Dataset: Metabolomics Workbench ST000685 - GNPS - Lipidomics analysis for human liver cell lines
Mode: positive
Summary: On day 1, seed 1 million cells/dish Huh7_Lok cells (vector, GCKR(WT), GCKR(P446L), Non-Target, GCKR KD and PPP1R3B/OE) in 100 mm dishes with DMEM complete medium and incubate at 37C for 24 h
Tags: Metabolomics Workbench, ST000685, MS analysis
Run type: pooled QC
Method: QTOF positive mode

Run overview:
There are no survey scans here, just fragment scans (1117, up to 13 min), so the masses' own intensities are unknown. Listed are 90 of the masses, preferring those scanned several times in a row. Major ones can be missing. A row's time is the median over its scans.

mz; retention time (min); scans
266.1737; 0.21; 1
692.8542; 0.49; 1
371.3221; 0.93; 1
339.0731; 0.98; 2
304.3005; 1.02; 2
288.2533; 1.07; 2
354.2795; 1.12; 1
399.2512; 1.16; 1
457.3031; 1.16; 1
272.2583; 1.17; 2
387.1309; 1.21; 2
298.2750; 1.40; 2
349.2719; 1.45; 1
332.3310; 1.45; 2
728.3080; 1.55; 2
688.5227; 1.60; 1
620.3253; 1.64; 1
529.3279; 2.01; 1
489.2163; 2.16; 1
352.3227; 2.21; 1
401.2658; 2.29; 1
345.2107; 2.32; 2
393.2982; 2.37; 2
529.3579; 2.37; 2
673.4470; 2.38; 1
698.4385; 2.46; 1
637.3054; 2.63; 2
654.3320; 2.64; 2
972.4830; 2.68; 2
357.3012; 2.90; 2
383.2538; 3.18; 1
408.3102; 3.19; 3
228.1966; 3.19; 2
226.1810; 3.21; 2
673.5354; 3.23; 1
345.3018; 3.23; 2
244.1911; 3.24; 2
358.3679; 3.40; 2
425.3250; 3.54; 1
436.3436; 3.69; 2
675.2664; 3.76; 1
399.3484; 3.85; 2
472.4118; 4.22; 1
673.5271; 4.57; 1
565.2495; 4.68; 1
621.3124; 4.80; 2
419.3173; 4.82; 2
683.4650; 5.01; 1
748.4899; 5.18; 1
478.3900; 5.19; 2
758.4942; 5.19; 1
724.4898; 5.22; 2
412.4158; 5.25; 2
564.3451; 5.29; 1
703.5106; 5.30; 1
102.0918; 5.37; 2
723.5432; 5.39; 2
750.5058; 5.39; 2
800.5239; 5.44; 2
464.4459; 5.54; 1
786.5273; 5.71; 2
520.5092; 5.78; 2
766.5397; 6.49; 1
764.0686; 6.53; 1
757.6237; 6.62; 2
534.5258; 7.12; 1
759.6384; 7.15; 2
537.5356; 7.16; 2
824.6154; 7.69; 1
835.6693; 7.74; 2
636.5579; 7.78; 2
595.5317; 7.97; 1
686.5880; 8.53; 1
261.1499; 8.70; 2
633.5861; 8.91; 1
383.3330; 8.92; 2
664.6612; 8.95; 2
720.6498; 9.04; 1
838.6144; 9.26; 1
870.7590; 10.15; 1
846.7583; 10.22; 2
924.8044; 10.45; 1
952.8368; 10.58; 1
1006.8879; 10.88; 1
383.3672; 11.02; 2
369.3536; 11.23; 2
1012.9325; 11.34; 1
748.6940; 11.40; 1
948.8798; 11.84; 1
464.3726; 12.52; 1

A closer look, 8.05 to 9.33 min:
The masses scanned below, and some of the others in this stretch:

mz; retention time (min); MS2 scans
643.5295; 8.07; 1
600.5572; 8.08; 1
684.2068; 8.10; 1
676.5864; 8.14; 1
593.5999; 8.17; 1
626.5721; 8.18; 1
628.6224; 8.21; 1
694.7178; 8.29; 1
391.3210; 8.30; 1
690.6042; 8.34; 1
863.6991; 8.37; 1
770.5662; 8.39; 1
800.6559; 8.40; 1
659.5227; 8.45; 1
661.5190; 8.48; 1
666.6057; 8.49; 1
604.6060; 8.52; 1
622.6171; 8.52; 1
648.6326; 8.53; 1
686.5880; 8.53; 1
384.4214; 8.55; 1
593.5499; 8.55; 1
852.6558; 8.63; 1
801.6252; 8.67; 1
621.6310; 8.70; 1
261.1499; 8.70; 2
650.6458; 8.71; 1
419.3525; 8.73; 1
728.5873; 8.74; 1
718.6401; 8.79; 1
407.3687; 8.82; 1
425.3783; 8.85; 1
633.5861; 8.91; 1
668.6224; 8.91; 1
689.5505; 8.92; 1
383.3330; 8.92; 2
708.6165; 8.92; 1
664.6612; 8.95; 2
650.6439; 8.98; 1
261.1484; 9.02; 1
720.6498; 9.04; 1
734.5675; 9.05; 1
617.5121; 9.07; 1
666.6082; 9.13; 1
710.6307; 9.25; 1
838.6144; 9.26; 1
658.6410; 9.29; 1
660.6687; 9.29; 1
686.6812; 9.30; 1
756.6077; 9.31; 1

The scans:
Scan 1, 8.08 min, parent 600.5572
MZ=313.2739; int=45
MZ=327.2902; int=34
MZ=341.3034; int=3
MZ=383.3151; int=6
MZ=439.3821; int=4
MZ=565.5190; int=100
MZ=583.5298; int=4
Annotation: The fragments point to diacylglycerol: DG 16:0_17:0, C36H70O5, [M+NH4]+. Branching and the place of the chain on the backbone are not determined.

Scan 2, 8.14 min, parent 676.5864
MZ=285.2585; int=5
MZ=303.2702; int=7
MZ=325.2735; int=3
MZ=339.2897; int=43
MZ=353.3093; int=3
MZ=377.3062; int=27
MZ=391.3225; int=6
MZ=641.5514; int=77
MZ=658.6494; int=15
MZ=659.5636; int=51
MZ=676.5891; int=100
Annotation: Lipid: DG 18:1_21:3 (C42H74O5, [M+NH4]+). Double-bond positions are not determined.

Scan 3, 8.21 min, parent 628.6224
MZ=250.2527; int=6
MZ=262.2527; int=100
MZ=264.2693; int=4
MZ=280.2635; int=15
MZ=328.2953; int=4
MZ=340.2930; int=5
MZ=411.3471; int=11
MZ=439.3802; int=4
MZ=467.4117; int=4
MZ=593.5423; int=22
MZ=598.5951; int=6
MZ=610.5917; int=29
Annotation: Candidate ion formulas, none certain: C39H82NO4+, score 0.21.

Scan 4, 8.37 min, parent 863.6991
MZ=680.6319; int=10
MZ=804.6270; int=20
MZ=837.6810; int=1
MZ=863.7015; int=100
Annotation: Lipid SM 44:2;O2 (C49H97N2O6P, [M+Na]+); chains and positions are not fixed.

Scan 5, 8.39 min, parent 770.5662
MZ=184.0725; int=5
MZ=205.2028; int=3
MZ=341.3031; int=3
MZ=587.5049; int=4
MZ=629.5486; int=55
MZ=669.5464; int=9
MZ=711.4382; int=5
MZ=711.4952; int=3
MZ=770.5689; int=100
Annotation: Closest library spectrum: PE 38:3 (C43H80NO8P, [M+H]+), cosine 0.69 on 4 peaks; too weak to name it.

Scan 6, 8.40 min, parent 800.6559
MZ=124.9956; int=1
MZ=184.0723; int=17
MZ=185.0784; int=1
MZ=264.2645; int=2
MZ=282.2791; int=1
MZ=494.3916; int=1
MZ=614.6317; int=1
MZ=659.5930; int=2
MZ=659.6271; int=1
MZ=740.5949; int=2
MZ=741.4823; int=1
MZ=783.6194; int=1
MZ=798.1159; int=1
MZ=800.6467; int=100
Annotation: ether phosphatidylcholine; PC O-38:2; C46H90NO7P; [M+H]+. Sum composition; the individual chains are not resolved.

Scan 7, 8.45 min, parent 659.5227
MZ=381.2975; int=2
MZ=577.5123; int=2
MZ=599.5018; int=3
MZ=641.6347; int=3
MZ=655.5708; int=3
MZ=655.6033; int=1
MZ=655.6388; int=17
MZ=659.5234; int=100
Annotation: Neutral losses: C2H4O2 to 599.5018. Tentative composition C39H72NaO6+.

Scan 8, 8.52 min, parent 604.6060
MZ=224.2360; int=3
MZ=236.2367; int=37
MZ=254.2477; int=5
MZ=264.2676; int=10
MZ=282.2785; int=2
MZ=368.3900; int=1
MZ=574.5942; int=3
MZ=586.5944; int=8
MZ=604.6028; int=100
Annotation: Ion formula C40H78NO2+; adduct and structure open. Likely class: Sphingolipids.

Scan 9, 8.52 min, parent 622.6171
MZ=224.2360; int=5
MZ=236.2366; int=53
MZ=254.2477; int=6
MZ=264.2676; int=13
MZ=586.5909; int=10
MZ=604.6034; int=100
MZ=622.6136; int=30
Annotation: Neutral losses: H2O to 604.6034, 2 H2O to 586.5909. A weak lead: Cer 40:1;O2, C40H79NO3, [M+H]+.

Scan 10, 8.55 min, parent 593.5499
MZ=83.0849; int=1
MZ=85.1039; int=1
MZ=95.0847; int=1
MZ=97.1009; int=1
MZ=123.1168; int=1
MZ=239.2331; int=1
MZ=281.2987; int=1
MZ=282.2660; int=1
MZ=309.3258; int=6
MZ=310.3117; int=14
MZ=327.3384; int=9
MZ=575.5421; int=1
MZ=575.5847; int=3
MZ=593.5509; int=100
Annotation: Fragments with one fitting formula: 123.1168 C9H15+, 97.1009 C7H13+, 83.0849 C6H11+.

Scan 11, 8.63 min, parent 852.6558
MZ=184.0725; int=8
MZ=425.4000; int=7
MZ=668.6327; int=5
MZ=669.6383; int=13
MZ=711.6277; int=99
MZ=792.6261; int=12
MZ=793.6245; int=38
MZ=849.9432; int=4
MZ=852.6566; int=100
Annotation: Ion formula C49H91NO8P+; adduct and structure open. Likely class: Glycerophospholipids.

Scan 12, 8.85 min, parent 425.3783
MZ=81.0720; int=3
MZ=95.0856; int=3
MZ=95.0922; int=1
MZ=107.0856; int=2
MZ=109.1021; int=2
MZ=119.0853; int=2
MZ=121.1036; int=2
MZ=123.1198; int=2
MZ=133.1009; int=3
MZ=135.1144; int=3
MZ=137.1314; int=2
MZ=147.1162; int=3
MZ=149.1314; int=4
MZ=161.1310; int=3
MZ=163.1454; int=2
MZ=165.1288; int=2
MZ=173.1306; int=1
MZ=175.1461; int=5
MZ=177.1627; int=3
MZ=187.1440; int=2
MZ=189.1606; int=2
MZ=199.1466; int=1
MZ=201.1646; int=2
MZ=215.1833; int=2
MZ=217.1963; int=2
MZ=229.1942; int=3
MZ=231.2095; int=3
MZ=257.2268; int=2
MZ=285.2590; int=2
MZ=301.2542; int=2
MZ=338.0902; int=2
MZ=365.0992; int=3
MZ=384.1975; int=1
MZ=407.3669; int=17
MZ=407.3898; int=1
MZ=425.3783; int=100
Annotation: Ion formula C30H49O+; adduct and structure open.

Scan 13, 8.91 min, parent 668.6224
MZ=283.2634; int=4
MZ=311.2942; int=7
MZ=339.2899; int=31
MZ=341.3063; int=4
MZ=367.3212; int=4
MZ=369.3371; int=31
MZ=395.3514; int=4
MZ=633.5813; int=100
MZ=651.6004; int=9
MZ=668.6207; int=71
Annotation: DG 18:1_20:0, C41H78O5, [M+NH4]+; diacylglycerol by its class-specific fragments. Double-bond positions are not determined.

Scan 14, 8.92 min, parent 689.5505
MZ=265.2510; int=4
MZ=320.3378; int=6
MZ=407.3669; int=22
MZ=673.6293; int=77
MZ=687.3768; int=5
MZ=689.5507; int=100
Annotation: Elutes with scan 13, and the two masses fit one molecule, C41H78O5, as [M+NH4]+ there and [M+K]+ here. So this ion is probably C41H78KO5+.

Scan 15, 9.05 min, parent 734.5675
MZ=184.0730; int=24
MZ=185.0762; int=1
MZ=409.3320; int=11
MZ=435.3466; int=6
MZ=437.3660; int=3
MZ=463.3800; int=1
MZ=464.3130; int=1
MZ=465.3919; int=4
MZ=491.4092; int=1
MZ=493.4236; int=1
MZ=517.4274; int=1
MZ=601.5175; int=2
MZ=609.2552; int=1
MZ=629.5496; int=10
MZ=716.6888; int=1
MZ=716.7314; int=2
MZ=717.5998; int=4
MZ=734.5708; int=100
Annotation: Fragments are those of a phosphatidylcholine. Mass fits PC 32:0, C40H80NO8P, as [M+H]+. Sum composition; the individual chains are not resolved.

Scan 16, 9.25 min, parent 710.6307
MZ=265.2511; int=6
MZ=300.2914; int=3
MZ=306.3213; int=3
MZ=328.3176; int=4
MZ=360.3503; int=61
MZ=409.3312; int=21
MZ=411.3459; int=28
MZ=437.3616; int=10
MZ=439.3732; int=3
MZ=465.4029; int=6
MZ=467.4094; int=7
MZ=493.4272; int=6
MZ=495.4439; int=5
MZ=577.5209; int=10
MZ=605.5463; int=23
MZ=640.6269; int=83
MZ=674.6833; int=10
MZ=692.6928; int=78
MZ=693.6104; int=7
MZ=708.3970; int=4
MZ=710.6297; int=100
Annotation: Ion formula C43H84NO6+; adduct and structure open. Likely class: Glycerolipids.

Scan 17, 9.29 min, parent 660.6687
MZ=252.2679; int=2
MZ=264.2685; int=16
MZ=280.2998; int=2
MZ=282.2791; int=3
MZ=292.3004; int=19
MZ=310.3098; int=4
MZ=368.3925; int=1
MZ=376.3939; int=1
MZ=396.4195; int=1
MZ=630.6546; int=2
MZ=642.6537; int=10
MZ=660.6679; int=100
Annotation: Ion formula C44H86NO2+; adduct and structure open. Likely class: Sphingolipids.

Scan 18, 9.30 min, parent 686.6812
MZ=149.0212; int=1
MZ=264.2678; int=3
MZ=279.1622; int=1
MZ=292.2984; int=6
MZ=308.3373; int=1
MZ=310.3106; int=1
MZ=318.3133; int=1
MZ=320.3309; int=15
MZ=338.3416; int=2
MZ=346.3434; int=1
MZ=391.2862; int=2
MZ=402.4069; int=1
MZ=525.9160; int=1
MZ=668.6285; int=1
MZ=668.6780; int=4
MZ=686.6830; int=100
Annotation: Likely the lipid Cer 46:2;O2 (C46H89NO3, [M+H-H2O]+).

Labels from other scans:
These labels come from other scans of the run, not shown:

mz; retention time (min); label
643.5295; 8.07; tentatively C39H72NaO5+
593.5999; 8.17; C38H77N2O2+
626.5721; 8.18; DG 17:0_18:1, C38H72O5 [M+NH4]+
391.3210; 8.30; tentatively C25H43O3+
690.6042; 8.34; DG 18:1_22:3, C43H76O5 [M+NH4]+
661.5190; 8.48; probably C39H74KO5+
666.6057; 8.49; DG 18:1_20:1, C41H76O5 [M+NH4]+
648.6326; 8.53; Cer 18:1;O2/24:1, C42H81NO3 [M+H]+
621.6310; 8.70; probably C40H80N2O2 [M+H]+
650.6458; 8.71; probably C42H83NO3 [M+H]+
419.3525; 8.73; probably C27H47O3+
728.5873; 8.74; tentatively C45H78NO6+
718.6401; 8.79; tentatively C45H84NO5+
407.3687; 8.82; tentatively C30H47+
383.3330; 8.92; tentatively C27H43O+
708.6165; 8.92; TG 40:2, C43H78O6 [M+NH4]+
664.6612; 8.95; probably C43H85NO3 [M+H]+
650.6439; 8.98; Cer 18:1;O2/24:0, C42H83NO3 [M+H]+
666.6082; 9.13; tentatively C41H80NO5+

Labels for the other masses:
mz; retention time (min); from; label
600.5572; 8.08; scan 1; DG 16:0_17:0, C36H70O5 [M+NH4]+
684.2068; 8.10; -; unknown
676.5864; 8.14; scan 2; DG 18:1_21:3, C42H74O5 [M+NH4]+
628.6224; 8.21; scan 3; unknown
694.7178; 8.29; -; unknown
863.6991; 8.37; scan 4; SM 44:2;O2, C49H97N2O6P [M+Na]+
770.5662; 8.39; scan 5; unknown
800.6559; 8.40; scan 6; PC O-38:2, C46H90NO7P [M+H]+
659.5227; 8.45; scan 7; tentatively C39H72NaO6+
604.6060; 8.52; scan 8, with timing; probably [M+H-H2O]+ of the molecule that gives 622.6171 (tentatively Cer 40:1;O2)
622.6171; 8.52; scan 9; tentatively Cer 40:1;O2, C40H79NO3 [M+H]+
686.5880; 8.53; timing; probably [M+K]+ of the molecule that gives 648.6326 (Cer 18:1;O2/24:1)
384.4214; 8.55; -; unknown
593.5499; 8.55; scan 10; unknown
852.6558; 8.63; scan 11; C49H91NO8P+
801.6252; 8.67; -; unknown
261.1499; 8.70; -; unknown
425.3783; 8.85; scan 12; C30H49O+
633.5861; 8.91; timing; probably [M+H-H2O]+ of the molecule that gives 668.6224 (DG 18:1_20:0)
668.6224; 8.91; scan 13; DG 18:1_20:0, C41H78O5 [M+NH4]+
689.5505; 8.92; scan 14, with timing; probably [M+K]+ of the molecule that gives 668.6224 (DG 18:1_20:0)
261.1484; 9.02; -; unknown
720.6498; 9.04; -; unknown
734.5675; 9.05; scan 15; PC 32:0, C40H80NO8P [M+H]+
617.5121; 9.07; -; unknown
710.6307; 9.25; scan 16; C43H84NO6+
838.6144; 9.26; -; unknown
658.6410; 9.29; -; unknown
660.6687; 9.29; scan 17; C44H86NO2+
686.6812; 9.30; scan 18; likely Cer 46:2;O2, C46H89NO3 [M+H-H2O]+
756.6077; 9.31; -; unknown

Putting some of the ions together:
- At 8.52 min, 2 masses probably come from one molecule, tentatively Cer 40:1;O2 (C40H79NO3): 622.6171 [M+H]+ and 604.6060 [M+H-H2O]+.
- At 8.53 min, 2 masses probably come from one molecule, Cer 18:1;O2/24:1 (C42H81NO3): 648.6326 [M+H]+ and 686.5880 [M+K]+.
- At 8.91 min, 3 masses probably come from one molecule, DG 18:1_20:0 (C41H78O5): 668.6224 [M+NH4]+, 689.5505 [M+K]+ and 633.5861 [M+H-H2O]+.